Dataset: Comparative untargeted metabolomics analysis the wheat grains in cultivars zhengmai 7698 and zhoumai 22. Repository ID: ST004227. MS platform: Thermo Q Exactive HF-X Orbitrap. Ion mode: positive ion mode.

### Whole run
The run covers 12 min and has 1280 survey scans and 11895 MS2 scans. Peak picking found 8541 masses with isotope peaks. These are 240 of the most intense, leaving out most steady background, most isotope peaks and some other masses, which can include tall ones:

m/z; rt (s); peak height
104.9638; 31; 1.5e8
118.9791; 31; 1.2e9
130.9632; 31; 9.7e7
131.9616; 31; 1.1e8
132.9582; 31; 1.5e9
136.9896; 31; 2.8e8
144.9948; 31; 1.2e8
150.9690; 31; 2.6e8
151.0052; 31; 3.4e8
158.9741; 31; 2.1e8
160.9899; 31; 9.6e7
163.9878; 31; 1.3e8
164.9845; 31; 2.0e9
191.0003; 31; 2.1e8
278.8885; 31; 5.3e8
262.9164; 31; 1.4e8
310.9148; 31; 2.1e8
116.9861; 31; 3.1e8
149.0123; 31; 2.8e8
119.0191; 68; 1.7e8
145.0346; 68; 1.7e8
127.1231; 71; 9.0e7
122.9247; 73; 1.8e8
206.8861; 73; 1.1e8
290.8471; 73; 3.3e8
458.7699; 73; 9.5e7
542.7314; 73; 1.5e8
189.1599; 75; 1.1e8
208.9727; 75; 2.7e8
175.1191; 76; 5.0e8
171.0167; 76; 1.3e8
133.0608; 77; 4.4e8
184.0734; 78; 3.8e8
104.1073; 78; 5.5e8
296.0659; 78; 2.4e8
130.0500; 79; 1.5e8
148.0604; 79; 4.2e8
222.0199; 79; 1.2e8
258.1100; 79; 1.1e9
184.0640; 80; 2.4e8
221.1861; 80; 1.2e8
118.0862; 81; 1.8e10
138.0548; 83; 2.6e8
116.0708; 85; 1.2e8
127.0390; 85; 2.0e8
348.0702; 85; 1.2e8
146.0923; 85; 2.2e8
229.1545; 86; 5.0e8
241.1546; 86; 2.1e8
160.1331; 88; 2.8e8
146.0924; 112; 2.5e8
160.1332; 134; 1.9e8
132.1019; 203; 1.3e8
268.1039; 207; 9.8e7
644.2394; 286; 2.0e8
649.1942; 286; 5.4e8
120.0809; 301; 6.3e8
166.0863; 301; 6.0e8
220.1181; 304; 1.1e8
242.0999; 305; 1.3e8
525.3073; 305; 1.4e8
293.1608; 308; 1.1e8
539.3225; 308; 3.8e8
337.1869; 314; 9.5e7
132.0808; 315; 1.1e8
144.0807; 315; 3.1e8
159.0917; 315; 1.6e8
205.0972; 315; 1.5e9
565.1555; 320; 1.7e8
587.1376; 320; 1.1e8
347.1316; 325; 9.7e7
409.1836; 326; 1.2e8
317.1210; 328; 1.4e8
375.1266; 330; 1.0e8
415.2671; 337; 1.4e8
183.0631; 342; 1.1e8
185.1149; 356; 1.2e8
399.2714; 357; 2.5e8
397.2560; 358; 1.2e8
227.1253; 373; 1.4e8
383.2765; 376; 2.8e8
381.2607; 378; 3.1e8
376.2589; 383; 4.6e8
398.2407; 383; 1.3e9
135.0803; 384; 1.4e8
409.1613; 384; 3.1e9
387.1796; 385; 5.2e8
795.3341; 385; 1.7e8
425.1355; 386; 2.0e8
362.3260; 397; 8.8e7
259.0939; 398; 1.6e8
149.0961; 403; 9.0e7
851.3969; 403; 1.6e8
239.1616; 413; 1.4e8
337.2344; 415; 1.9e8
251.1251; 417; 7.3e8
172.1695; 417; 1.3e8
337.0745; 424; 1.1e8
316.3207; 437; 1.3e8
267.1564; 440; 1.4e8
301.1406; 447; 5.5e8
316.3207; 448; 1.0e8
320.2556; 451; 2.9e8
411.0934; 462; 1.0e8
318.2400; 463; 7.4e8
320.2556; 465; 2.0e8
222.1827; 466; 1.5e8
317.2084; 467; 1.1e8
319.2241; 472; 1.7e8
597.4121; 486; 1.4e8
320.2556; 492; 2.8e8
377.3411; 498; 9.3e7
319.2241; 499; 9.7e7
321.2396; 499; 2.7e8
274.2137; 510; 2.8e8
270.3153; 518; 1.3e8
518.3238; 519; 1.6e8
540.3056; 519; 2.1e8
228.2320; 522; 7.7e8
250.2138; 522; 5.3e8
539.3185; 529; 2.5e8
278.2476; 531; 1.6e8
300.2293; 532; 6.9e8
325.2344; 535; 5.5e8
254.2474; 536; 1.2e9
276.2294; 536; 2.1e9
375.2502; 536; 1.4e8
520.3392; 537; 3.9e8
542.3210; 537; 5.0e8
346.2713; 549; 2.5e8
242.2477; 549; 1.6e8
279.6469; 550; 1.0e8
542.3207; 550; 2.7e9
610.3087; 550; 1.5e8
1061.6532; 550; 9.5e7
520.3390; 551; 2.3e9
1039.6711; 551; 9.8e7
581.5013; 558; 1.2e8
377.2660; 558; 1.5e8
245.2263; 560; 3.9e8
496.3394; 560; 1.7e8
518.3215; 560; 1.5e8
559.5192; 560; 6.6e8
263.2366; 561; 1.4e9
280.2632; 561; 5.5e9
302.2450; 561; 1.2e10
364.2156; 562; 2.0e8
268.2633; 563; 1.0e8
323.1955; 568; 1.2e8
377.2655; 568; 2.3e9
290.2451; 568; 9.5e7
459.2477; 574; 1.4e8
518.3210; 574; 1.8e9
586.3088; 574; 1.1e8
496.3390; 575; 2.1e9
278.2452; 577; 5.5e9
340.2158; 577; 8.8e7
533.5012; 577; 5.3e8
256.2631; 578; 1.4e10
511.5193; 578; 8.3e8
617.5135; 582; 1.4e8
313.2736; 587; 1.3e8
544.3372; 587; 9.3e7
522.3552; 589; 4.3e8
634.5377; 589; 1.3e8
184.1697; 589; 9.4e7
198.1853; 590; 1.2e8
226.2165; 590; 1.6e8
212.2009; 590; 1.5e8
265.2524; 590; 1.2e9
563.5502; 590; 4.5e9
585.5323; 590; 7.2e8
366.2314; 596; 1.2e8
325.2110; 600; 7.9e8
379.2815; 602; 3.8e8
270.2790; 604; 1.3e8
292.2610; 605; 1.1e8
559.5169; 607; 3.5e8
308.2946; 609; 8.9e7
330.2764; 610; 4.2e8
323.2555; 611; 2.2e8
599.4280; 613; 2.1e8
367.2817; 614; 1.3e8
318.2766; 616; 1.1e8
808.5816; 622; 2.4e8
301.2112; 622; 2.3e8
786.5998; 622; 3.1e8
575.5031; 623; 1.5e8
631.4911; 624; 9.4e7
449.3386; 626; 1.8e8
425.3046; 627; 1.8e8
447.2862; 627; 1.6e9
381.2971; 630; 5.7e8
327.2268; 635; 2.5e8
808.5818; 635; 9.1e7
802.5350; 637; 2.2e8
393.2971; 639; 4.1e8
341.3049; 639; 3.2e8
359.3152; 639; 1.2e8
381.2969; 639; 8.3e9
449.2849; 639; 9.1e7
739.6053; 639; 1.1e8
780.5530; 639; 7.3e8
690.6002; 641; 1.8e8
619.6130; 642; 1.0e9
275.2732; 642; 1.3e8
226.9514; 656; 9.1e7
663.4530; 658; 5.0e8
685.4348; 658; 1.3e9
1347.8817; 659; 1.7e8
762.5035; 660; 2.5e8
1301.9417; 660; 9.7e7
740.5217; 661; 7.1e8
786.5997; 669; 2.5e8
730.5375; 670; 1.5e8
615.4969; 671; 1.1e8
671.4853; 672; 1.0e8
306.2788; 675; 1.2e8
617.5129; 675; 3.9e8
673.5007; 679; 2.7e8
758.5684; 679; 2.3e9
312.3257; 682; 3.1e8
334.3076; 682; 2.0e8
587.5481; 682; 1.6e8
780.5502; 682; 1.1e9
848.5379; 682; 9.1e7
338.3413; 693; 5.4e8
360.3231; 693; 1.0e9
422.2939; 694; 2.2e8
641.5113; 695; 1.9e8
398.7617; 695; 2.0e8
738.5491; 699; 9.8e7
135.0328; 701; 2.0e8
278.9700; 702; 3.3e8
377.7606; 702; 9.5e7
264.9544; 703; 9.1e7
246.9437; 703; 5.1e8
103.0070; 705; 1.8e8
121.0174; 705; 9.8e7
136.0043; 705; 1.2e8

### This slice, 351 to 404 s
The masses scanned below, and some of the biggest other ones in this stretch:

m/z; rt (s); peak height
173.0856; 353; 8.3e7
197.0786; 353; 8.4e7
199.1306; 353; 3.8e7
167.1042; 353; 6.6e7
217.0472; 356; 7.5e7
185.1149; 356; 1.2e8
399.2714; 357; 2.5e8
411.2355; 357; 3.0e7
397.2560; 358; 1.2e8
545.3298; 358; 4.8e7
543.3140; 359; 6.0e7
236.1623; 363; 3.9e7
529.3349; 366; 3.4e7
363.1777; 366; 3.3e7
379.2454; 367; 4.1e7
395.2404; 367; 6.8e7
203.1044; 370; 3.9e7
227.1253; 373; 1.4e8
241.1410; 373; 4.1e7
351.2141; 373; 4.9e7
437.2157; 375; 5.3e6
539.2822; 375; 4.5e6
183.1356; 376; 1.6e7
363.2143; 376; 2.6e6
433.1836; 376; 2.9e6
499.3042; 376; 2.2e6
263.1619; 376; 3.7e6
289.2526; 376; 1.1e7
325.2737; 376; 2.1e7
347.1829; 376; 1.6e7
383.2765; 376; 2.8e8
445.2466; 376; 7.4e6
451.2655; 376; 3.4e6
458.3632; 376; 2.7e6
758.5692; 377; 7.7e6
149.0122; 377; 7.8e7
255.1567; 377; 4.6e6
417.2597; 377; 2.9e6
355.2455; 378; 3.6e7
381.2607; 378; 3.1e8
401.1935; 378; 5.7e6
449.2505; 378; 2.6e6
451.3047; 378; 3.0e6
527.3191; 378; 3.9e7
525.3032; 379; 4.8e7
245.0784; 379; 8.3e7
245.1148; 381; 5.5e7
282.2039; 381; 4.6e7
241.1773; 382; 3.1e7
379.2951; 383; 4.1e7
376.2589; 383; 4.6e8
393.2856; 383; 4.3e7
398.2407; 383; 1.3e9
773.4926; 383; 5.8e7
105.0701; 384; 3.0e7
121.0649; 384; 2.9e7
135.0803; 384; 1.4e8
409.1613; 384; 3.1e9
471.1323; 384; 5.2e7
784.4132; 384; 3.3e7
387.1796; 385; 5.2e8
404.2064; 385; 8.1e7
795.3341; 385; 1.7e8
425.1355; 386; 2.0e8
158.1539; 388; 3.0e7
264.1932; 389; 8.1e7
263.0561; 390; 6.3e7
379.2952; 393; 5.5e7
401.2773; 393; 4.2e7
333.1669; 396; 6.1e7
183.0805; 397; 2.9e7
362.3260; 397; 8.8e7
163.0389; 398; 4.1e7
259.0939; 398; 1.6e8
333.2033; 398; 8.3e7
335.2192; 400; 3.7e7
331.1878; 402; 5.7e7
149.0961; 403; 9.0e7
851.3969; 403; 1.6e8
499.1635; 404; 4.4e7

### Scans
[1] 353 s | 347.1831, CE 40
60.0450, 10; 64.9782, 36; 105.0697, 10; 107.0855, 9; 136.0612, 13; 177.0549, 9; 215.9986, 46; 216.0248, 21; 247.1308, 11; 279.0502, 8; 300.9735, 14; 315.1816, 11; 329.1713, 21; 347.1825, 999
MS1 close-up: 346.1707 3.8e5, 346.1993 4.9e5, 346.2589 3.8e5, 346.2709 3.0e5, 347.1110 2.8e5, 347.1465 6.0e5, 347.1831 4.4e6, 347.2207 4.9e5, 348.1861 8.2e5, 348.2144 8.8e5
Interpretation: Best ion formula, uncertain: C18H28NaO5+. Another ion of the same compound would help confirm this.

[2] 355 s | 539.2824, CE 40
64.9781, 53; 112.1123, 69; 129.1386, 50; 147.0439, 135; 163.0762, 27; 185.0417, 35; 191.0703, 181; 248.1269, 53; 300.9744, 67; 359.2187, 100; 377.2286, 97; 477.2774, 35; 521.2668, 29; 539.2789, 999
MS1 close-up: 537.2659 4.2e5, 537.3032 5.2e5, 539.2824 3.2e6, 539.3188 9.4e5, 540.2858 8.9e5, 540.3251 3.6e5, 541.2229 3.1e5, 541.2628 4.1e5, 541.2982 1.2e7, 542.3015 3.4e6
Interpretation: Neutral losses: C6H12O6 to 359.2187. Small ions: 129.1386 C7H17N2+, 112.1123 C7H14N+. Ranked ion formulas (unconfirmed): C26H44N4O4PS+, score 0.23. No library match.

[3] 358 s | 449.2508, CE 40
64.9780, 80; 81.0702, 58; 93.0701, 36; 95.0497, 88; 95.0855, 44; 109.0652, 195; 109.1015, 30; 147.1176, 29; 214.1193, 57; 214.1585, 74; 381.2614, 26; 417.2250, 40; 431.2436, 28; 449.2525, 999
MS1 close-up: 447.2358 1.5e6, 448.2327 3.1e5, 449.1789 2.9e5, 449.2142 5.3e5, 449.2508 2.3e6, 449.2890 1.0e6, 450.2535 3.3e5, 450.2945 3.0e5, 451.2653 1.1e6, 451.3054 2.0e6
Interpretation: Neutral losses: CH4O to 417.2250. Small ions: 147.1176 C11H15+, 109.1015 C8H13+, 109.0652 C7H9O+, 95.0855 C7H11+, 95.0497 C6H7O+, 93.0701 C7H9+, 81.0702 C6H9+. No formula scored well. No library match.

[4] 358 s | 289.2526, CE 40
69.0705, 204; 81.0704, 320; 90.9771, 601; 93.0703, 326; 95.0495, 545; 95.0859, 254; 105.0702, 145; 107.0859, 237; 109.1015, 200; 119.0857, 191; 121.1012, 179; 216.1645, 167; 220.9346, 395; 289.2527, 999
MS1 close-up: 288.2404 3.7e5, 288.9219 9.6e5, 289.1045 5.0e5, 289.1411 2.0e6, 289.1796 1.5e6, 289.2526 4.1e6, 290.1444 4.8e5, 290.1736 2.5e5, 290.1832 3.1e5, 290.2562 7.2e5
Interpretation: The ion is C20H33O+. The spectrum may be mixed.
Annotated peaks: 289.2527 = C20H33O+ precursor; 121.1012 = C9H13+; 119.0857 = C9H11+; 109.1015 = C8H13+; 107.0859 = C8H11+; 105.0702 = C8H9+; 95.0859 = C7H11+; 95.0495 = C6H7O+; 93.0703 = C7H9+; 81.0704 = C6H9+; 69.0705 = C5H9+

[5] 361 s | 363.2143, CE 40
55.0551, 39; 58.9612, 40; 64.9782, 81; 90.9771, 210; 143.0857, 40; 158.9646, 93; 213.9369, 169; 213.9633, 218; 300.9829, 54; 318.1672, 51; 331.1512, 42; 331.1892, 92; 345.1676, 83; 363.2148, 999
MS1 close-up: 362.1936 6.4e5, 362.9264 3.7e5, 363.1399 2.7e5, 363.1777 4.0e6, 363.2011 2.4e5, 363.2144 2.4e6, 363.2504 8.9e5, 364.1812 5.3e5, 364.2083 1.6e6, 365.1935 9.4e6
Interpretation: Neutral losses: CH4O to 331.1892. Small ions: 143.0857 C11H11+, 55.0551 C4H7+. No formula scored well. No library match. The spectrum may be mixed.

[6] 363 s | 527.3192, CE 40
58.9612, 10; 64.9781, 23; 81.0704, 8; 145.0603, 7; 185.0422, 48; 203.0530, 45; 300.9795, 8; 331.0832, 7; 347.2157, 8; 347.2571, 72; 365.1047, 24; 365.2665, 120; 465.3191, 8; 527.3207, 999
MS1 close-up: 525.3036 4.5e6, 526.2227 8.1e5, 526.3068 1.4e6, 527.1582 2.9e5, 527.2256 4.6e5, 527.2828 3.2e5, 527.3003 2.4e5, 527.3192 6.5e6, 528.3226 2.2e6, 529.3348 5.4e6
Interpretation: C26H48NaO9+; most likely C26H48O9 as [M+Na]+. No structure assigned.
Annotated peaks: 527.3207 = C26H48NaO9+ precursor; 465.3191 = C25H46NaO6+ (loss of CH2O3); 365.2665 = C20H38NaO4+; 347.2571 = C20H36NaO3+; 203.0530 = C6H12NaO6+; 185.0422 = C6H10NaO5+; 81.0704 = C6H9+

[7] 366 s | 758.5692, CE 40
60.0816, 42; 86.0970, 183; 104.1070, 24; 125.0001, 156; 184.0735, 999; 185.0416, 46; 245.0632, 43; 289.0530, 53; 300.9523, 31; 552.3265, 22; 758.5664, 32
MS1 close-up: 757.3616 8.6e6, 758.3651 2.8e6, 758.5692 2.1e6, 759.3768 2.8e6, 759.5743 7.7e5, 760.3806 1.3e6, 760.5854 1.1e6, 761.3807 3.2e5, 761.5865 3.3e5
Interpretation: [M+H]+ of PC 34:2, C42H80NO8P.
Annotated peaks: 758.5664 = C42H81NO8P+ precursor; 184.0735 = C5H15NO4P+; 125.0001 = C2H6O4P+; 86.0970 = C5H12N+; 60.0816 = C3H10N+

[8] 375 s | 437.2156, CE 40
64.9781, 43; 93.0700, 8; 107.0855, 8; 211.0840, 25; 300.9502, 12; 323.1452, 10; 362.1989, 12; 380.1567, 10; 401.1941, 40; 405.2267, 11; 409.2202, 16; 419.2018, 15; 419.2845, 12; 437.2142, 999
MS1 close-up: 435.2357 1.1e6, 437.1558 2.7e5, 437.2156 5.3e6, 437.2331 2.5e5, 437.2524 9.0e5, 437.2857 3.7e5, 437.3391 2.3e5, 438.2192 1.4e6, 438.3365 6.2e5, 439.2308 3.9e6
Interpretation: Neutral losses: 2 H2O to 401.1941. Small ions: 107.0855 C8H11+, 93.0700 C7H9+. No formula scored well. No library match.

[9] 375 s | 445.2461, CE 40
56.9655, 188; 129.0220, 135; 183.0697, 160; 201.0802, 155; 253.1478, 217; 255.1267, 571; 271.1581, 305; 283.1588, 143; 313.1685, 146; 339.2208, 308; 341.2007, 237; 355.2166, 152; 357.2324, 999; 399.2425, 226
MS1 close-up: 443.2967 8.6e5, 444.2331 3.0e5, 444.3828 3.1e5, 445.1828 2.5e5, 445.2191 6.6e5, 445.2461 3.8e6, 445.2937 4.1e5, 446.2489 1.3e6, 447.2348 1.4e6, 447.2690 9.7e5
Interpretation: Neutral losses: CH2O2 to 399.2425. Ranked ion formulas (unconfirmed): C22H38ClN2O5+, score 0.33. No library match.

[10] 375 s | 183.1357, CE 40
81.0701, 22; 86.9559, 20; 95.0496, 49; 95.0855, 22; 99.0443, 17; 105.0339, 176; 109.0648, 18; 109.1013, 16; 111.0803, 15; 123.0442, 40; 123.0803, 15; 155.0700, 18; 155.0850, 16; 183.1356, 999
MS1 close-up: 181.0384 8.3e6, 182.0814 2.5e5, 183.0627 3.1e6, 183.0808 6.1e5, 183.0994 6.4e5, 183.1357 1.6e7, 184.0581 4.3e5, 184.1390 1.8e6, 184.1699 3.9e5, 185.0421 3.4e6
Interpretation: Small ions: 109.1013 C8H13+. No formula scored well. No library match.

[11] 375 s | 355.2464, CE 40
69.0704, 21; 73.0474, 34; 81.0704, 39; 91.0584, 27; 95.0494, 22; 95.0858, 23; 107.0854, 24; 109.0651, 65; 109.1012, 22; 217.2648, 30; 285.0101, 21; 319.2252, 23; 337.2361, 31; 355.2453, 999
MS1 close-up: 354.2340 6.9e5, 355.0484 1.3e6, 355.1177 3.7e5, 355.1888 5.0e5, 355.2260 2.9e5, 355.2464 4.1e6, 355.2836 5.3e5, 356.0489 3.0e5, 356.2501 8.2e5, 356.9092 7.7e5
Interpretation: C18H36NaO5+; most likely C18H36O5 as [M+Na]+. No structure assigned.
Annotated peaks: 355.2453 = C18H36NaO5+ precursor; 337.2361 = C18H34NaO4+ (loss of H2O); 109.1012 = C8H13+; 109.0651 = C7H9O+; 107.0854 = C8H11+; 95.0858 = C7H11+; 95.0494 = C6H7O+; 81.0704 = C6H9+; 69.0704 = C5H9+

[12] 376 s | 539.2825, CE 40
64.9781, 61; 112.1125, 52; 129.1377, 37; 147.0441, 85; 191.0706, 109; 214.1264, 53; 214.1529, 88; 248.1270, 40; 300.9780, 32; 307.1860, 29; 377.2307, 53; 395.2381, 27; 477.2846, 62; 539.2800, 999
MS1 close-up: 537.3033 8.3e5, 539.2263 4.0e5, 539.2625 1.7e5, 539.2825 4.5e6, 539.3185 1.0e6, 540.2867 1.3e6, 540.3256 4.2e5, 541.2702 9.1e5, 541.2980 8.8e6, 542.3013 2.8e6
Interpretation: Neutral losses: C6H10O5 to 377.2307. Small ions: 112.1125 C7H14N+. No formula scored well. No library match.

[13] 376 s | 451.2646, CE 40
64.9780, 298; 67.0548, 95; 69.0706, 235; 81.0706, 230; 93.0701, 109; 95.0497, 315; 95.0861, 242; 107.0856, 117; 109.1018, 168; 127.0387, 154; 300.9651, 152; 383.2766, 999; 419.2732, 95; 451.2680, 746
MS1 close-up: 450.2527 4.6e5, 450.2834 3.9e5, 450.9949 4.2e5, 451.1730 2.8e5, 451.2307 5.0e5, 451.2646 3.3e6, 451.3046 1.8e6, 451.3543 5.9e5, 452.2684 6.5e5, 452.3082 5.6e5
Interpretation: Small ions: 109.1018 C8H13+, 107.0856 C8H11+, 95.0861 C7H11+, 95.0497 C6H7O+, 93.0701 C7H9+, 81.0706 C6H9+, 69.0706 C5H9+, 67.0548 C5H7+. Ranked ion formulas (unconfirmed): C20H39N2O9+, score 0.20. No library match. The spectrum may be mixed.

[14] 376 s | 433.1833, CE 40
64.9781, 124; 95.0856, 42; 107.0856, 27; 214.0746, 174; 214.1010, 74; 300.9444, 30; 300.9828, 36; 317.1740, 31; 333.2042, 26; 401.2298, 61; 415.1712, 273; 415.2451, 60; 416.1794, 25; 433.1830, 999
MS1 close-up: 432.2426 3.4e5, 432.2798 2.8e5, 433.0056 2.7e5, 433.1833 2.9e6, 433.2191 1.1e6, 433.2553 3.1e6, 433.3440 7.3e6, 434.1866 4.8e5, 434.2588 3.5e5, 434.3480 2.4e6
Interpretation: Small ions: 107.0856 C8H11+, 95.0856 C7H11+. No formula scored well. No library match. The spectrum may be mixed.

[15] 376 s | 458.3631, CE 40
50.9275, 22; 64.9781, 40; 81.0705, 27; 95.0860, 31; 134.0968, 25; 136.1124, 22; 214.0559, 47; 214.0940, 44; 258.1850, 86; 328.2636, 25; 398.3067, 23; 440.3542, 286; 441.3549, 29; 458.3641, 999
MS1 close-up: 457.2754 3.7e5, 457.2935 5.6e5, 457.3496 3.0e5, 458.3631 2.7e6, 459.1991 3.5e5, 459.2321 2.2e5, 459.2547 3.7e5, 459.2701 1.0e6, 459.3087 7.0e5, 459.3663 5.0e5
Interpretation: The ion is C29H48NO3+.
Annotated peaks: 458.3641 = C29H48NO3+ precursor; 440.3542 = C29H46NO2+ (loss of H2O); 398.3067 = C26H40NO2+ (loss of C3H8O); 328.2636 = C22H34NO+; 258.1850 = C17H24NO+; 136.1124 = C9H14N+; 134.0968 = C9H12N+; 95.0860 = C7H11+; 81.0705 = C6H9+

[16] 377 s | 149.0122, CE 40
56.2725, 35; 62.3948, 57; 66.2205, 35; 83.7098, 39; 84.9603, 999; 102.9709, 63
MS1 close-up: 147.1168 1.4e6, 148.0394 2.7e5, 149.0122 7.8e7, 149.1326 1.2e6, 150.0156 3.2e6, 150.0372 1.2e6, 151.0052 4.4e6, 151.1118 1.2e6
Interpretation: Probably not a sample metabolite as such: calcium adduct ion, CaC3H9O4+.

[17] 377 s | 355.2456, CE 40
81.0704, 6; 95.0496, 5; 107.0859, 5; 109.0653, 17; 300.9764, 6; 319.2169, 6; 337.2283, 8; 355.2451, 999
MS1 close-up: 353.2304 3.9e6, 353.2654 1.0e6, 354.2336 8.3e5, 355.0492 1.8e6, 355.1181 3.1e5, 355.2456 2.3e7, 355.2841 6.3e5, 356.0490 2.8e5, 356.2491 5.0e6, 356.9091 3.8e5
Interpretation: C18H36NaO5+; most likely C18H36O5 as [M+Na]+. No structure assigned. Another ion of the same compound would help confirm this.
Annotated peaks: 355.2451 = C18H36NaO5+ precursor; 109.0653 = C7H9O+; 107.0859 = C8H11+; 95.0496 = C6H7O+; 81.0704 = C6H9+

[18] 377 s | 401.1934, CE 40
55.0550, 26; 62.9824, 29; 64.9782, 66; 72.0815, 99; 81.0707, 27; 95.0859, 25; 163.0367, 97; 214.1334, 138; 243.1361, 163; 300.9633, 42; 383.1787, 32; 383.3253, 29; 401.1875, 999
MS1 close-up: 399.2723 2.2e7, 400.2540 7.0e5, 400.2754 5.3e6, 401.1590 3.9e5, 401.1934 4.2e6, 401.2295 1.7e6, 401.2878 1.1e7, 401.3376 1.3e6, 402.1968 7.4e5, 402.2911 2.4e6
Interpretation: Best ion formula, uncertain: C21H30NaO6+. The call may need more than this one scan. The spectrum may be mixed.
Annotated peaks: 243.1361 = C14H20NaO2+; 214.1334 = C13H19NaO+•; 163.0367 = C7H8NaO3+; 95.0859 = C7H11+; 81.0707 = C6H9+; 55.0550 = C4H7+

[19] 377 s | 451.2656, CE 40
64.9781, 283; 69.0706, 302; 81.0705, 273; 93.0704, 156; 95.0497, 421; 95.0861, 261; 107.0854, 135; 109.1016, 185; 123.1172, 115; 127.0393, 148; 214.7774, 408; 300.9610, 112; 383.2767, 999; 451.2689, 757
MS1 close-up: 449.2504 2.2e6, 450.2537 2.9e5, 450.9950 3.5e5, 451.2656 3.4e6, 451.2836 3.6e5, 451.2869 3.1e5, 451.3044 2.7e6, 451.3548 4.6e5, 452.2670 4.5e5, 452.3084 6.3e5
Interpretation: Small ions: 127.0393 C6H7O3+, 123.1172 C9H15+, 109.1016 C8H13+, 107.0854 C8H11+, 95.0861 C7H11+, 95.0497 C6H7O+, 93.0704 C7H9+, 81.0705 C6H9+, 69.0706 C5H9+. No formula scored well. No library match. The spectrum may be mixed.

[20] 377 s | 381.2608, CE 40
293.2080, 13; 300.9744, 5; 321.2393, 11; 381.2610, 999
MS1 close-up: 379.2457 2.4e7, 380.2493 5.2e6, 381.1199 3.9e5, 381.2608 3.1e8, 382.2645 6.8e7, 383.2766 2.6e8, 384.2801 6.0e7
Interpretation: Best ion formula, uncertain: C20H38NaO5+. A better scan would help confirm this.
Annotated peaks: 381.2610 = C20H38NaO5+ precursor; 321.2393 = C18H34NaO3+ (loss of C2H4O2); 293.2080 = C16H30NaO3+ (loss of C4H8O2)

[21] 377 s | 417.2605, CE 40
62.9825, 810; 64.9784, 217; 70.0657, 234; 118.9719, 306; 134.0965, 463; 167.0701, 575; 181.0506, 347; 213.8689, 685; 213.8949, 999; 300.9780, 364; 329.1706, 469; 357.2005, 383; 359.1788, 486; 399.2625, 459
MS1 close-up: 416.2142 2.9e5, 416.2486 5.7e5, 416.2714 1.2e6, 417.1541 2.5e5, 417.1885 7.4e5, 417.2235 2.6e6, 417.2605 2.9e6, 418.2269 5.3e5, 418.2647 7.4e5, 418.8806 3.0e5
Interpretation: Small ions: 134.0965 C9H12N+, 70.0657 C4H8N+. Often a marker: 70.0657 (proline immonium); isomers are possible. No formula scored well. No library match. The spectrum may be mixed.

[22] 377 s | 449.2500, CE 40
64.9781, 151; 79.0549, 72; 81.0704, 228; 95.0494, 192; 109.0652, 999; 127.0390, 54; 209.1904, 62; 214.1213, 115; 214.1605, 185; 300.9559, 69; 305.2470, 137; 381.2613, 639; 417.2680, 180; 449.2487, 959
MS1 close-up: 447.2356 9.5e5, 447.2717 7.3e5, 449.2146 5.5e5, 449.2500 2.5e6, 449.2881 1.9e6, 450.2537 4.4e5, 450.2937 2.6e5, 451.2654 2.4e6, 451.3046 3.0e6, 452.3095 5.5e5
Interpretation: Small ions: 109.0652 C7H9O+, 95.0494 C6H7O+, 81.0704 C6H9+, 79.0549 C6H7+. No formula scored well. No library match.

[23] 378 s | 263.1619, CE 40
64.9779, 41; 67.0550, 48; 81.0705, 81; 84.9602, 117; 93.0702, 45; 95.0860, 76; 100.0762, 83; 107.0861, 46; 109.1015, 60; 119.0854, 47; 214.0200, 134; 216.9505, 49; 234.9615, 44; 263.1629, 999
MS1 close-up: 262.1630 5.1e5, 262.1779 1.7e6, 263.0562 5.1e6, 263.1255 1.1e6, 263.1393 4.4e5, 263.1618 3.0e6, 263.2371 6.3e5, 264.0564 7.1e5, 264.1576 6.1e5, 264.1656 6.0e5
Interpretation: Best ion formula, uncertain: C14H24NaO3+. The spectrum may be mixed.
Annotated peaks: 263.1629 = C14H24NaO3+ precursor; 119.0854 = C9H11+; 109.1015 = C8H13+; 107.0861 = C8H11+; 95.0860 = C7H11+; 93.0702 = C7H9+; 81.0705 = C6H9+; 67.0550 = C5H7+

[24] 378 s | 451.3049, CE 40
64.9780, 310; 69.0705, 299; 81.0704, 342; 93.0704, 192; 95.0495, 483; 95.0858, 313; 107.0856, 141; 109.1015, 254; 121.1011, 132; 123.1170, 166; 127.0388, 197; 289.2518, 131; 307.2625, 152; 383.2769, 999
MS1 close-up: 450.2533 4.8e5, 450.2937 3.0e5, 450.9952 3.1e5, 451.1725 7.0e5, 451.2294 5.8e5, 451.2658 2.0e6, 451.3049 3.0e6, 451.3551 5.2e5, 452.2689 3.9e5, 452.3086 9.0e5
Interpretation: Small ions: 123.1170 C9H15+, 121.1011 C9H13+, 109.1015 C8H13+, 107.0856 C8H11+, 95.0858 C7H11+, 95.0495 C6H7O+, 93.0704 C7H9+, 81.0704 C6H9+, 69.0705 C5H9+. No formula scored well. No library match. The spectrum may be mixed.

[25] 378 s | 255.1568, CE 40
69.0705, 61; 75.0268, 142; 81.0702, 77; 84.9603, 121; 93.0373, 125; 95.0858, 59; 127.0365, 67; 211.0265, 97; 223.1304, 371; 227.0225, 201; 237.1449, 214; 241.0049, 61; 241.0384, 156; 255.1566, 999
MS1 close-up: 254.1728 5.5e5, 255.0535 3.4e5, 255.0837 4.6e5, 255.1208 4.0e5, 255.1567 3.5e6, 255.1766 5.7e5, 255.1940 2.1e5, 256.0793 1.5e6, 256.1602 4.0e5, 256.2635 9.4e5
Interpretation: The ion is C12H24NaO4+. Another ion of the same compound would help confirm this.

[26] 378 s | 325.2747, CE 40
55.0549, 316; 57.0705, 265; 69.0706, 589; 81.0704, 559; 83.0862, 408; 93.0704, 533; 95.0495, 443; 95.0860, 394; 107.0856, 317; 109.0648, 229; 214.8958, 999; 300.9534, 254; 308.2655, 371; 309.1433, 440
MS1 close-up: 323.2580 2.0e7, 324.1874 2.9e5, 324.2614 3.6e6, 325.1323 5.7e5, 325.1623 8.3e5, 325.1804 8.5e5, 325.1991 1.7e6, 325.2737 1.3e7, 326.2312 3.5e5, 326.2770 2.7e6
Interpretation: The ion is C20H37O3+. A better scan would help confirm this.
Annotated peaks: 109.0648 = C7H9O+; 107.0856 = C8H11+; 95.0860 = C7H11+; 95.0495 = C6H7O+; 93.0704 = C7H9+; 83.0862 = C6H11+; 81.0704 = C6H9+; 69.0706 = C5H9+; 57.0705 = C4H9+; 55.0549 = C4H7+

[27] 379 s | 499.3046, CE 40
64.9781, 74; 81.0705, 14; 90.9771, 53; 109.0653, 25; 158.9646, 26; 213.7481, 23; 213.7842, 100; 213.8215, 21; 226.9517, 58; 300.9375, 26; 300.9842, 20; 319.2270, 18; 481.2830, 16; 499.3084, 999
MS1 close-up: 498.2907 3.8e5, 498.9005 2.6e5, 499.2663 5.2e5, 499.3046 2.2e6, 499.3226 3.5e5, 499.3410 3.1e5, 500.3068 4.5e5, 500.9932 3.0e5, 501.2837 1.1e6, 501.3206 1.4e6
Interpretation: Small ions: 109.0653 C7H9O+, 81.0705 C6H9+. No formula scored well. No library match.

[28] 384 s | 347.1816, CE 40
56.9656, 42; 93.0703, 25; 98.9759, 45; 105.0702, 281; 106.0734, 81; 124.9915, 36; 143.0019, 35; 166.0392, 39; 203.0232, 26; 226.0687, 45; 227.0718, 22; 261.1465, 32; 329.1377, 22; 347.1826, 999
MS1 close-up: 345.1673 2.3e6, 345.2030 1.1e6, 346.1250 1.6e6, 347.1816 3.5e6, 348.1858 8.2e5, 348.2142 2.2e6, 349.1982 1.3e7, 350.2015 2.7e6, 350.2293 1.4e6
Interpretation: Small ions: 105.0702 C8H9+, 93.0703 C7H9+. No formula scored well. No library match.

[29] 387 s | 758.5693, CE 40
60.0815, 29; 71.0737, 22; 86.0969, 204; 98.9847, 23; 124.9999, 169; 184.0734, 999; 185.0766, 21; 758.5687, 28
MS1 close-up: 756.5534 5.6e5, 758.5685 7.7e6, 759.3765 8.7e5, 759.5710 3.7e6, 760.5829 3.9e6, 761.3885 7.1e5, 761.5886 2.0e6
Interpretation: [M+H]+ of PC 34:2, C42H80NO8P (rule-based lipid annotation). Sum composition; the individual chains are not resolved.
Annotated peaks: 758.5687 = C42H81NO8P+ precursor; 184.0734 = C5H15NO4P+; 124.9999 = C2H6O4P+; 86.0969 = C5H12N+

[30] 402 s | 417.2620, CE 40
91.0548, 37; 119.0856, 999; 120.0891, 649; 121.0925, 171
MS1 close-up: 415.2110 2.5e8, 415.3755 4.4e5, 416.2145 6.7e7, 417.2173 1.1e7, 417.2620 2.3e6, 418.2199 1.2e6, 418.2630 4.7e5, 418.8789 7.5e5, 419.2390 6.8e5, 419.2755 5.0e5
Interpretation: Small ions: 119.0856 C9H11+. No formula scored well. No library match. The spectrum may be mixed.

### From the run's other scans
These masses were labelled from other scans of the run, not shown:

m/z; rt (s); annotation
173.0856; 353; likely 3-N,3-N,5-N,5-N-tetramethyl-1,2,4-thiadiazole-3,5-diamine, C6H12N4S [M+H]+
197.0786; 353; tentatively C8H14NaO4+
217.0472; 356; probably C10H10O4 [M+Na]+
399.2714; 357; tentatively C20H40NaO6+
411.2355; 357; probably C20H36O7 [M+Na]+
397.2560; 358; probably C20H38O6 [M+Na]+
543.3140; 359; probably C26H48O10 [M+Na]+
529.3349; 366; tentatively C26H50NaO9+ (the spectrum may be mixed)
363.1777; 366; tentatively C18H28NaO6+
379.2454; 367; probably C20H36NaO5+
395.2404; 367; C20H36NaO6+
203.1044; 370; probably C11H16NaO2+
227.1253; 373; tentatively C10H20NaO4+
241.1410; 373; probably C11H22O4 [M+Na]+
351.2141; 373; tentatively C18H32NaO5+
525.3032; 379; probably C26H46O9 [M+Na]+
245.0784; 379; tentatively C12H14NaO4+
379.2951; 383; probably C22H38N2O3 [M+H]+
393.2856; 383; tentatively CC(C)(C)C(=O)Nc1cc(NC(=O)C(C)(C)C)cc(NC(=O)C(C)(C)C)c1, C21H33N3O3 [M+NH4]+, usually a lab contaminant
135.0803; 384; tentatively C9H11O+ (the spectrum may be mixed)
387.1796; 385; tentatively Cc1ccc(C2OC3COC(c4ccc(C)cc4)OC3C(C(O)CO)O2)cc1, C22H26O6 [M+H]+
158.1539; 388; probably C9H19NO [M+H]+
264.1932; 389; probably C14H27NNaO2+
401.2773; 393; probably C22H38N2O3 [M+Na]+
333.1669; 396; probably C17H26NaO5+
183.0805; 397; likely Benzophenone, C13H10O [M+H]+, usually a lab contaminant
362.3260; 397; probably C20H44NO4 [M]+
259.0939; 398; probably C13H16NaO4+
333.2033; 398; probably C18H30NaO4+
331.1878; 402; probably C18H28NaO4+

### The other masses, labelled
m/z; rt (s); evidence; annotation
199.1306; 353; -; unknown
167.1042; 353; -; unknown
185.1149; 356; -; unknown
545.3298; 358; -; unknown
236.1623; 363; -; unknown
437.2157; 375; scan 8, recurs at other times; unknown (perhaps background, or a peak's tail)
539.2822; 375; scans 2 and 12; unknown
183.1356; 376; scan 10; unknown
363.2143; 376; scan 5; unknown
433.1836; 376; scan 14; unknown
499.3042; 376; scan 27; unknown
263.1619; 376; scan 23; tentatively C14H24NaO3+ (the spectrum may be mixed)
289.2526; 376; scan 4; C20H33O+ (the spectrum may be mixed)
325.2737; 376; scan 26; probably C20H37O3+
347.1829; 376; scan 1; tentatively C18H28NaO5+
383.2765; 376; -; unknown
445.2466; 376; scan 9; unknown
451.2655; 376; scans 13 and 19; unknown
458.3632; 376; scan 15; C29H48NO3+
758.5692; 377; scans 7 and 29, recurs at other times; PC 34:2, C42H80NO8P [M+H]+ (perhaps background, or a peak's tail)
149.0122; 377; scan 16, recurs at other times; probably a calcium adduct ion (perhaps background, or a peak's tail)
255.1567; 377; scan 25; probably C12H24NaO4+
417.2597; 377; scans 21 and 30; unknown
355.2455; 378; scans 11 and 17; probably C18H36O5 [M+Na]+
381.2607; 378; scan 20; tentatively C20H38NaO5+
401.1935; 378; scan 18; tentatively C21H30NaO6+ (the spectrum may be mixed)
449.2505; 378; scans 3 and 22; unknown
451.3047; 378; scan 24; unknown
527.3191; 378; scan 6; probably C26H48O9 [M+Na]+
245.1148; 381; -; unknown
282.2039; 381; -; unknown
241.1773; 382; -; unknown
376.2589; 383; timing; probably [M+H]+ of the molecule that gives 393.2856 (C21H33N3O3), usually a lab contaminant
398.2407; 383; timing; probably [M+Na]+ of the molecule that gives 393.2856 (C21H33N3O3), usually a lab contaminant
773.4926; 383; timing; probably [2M+Na]+ of the molecule that gives 393.2856 (C21H33N3O3), usually a lab contaminant
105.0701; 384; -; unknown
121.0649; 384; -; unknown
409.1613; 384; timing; probably [M+Na]+ of the molecule that gives 387.1796 (C22H26O6)
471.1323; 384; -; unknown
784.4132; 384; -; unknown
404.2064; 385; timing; probably [M+NH4]+ of the molecule that gives 387.1796 (C22H26O6)
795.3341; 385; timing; probably [2M+Na]+ of the molecule that gives 387.1796 (C22H26O6)
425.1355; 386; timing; probably [M+K]+ of the molecule that gives 387.1796 (C22H26O6)
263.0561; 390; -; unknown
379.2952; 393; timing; probably [M+H]+ of the molecule that gives 401.2773 (C22H38N2O3)
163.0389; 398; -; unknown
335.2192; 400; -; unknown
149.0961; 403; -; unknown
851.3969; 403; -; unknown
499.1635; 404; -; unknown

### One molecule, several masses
- At 383 s, 4 masses probably come from one molecule, tentatively CC(C)(C)C(=O)Nc1cc(NC(=O)C(C)(C)C)cc(NC(=O)C(C)(C)C)c1 (C21H33N3O3), usually a lab contaminant: 393.2856 [M+NH4]+, 376.2589 [M+H]+, 398.2407 [M+Na]+ and 773.4926 [2M+Na]+.
- At 385 s, 5 masses probably come from one molecule, tentatively Cc1ccc(C2OC3COC(c4ccc(C)cc4)OC3C(C(O)CO)O2)cc1 (C22H26O6): 387.1796 [M+H]+, 409.1613 [M+Na]+, 404.2064 [M+NH4]+, 425.1355 [M+K]+ and 795.3341 [2M+Na]+.
- At 393 s, 2 masses probably come from one molecule, C22H38N2O3: 401.2773 [M+Na]+ and 379.2952 [M+H]+.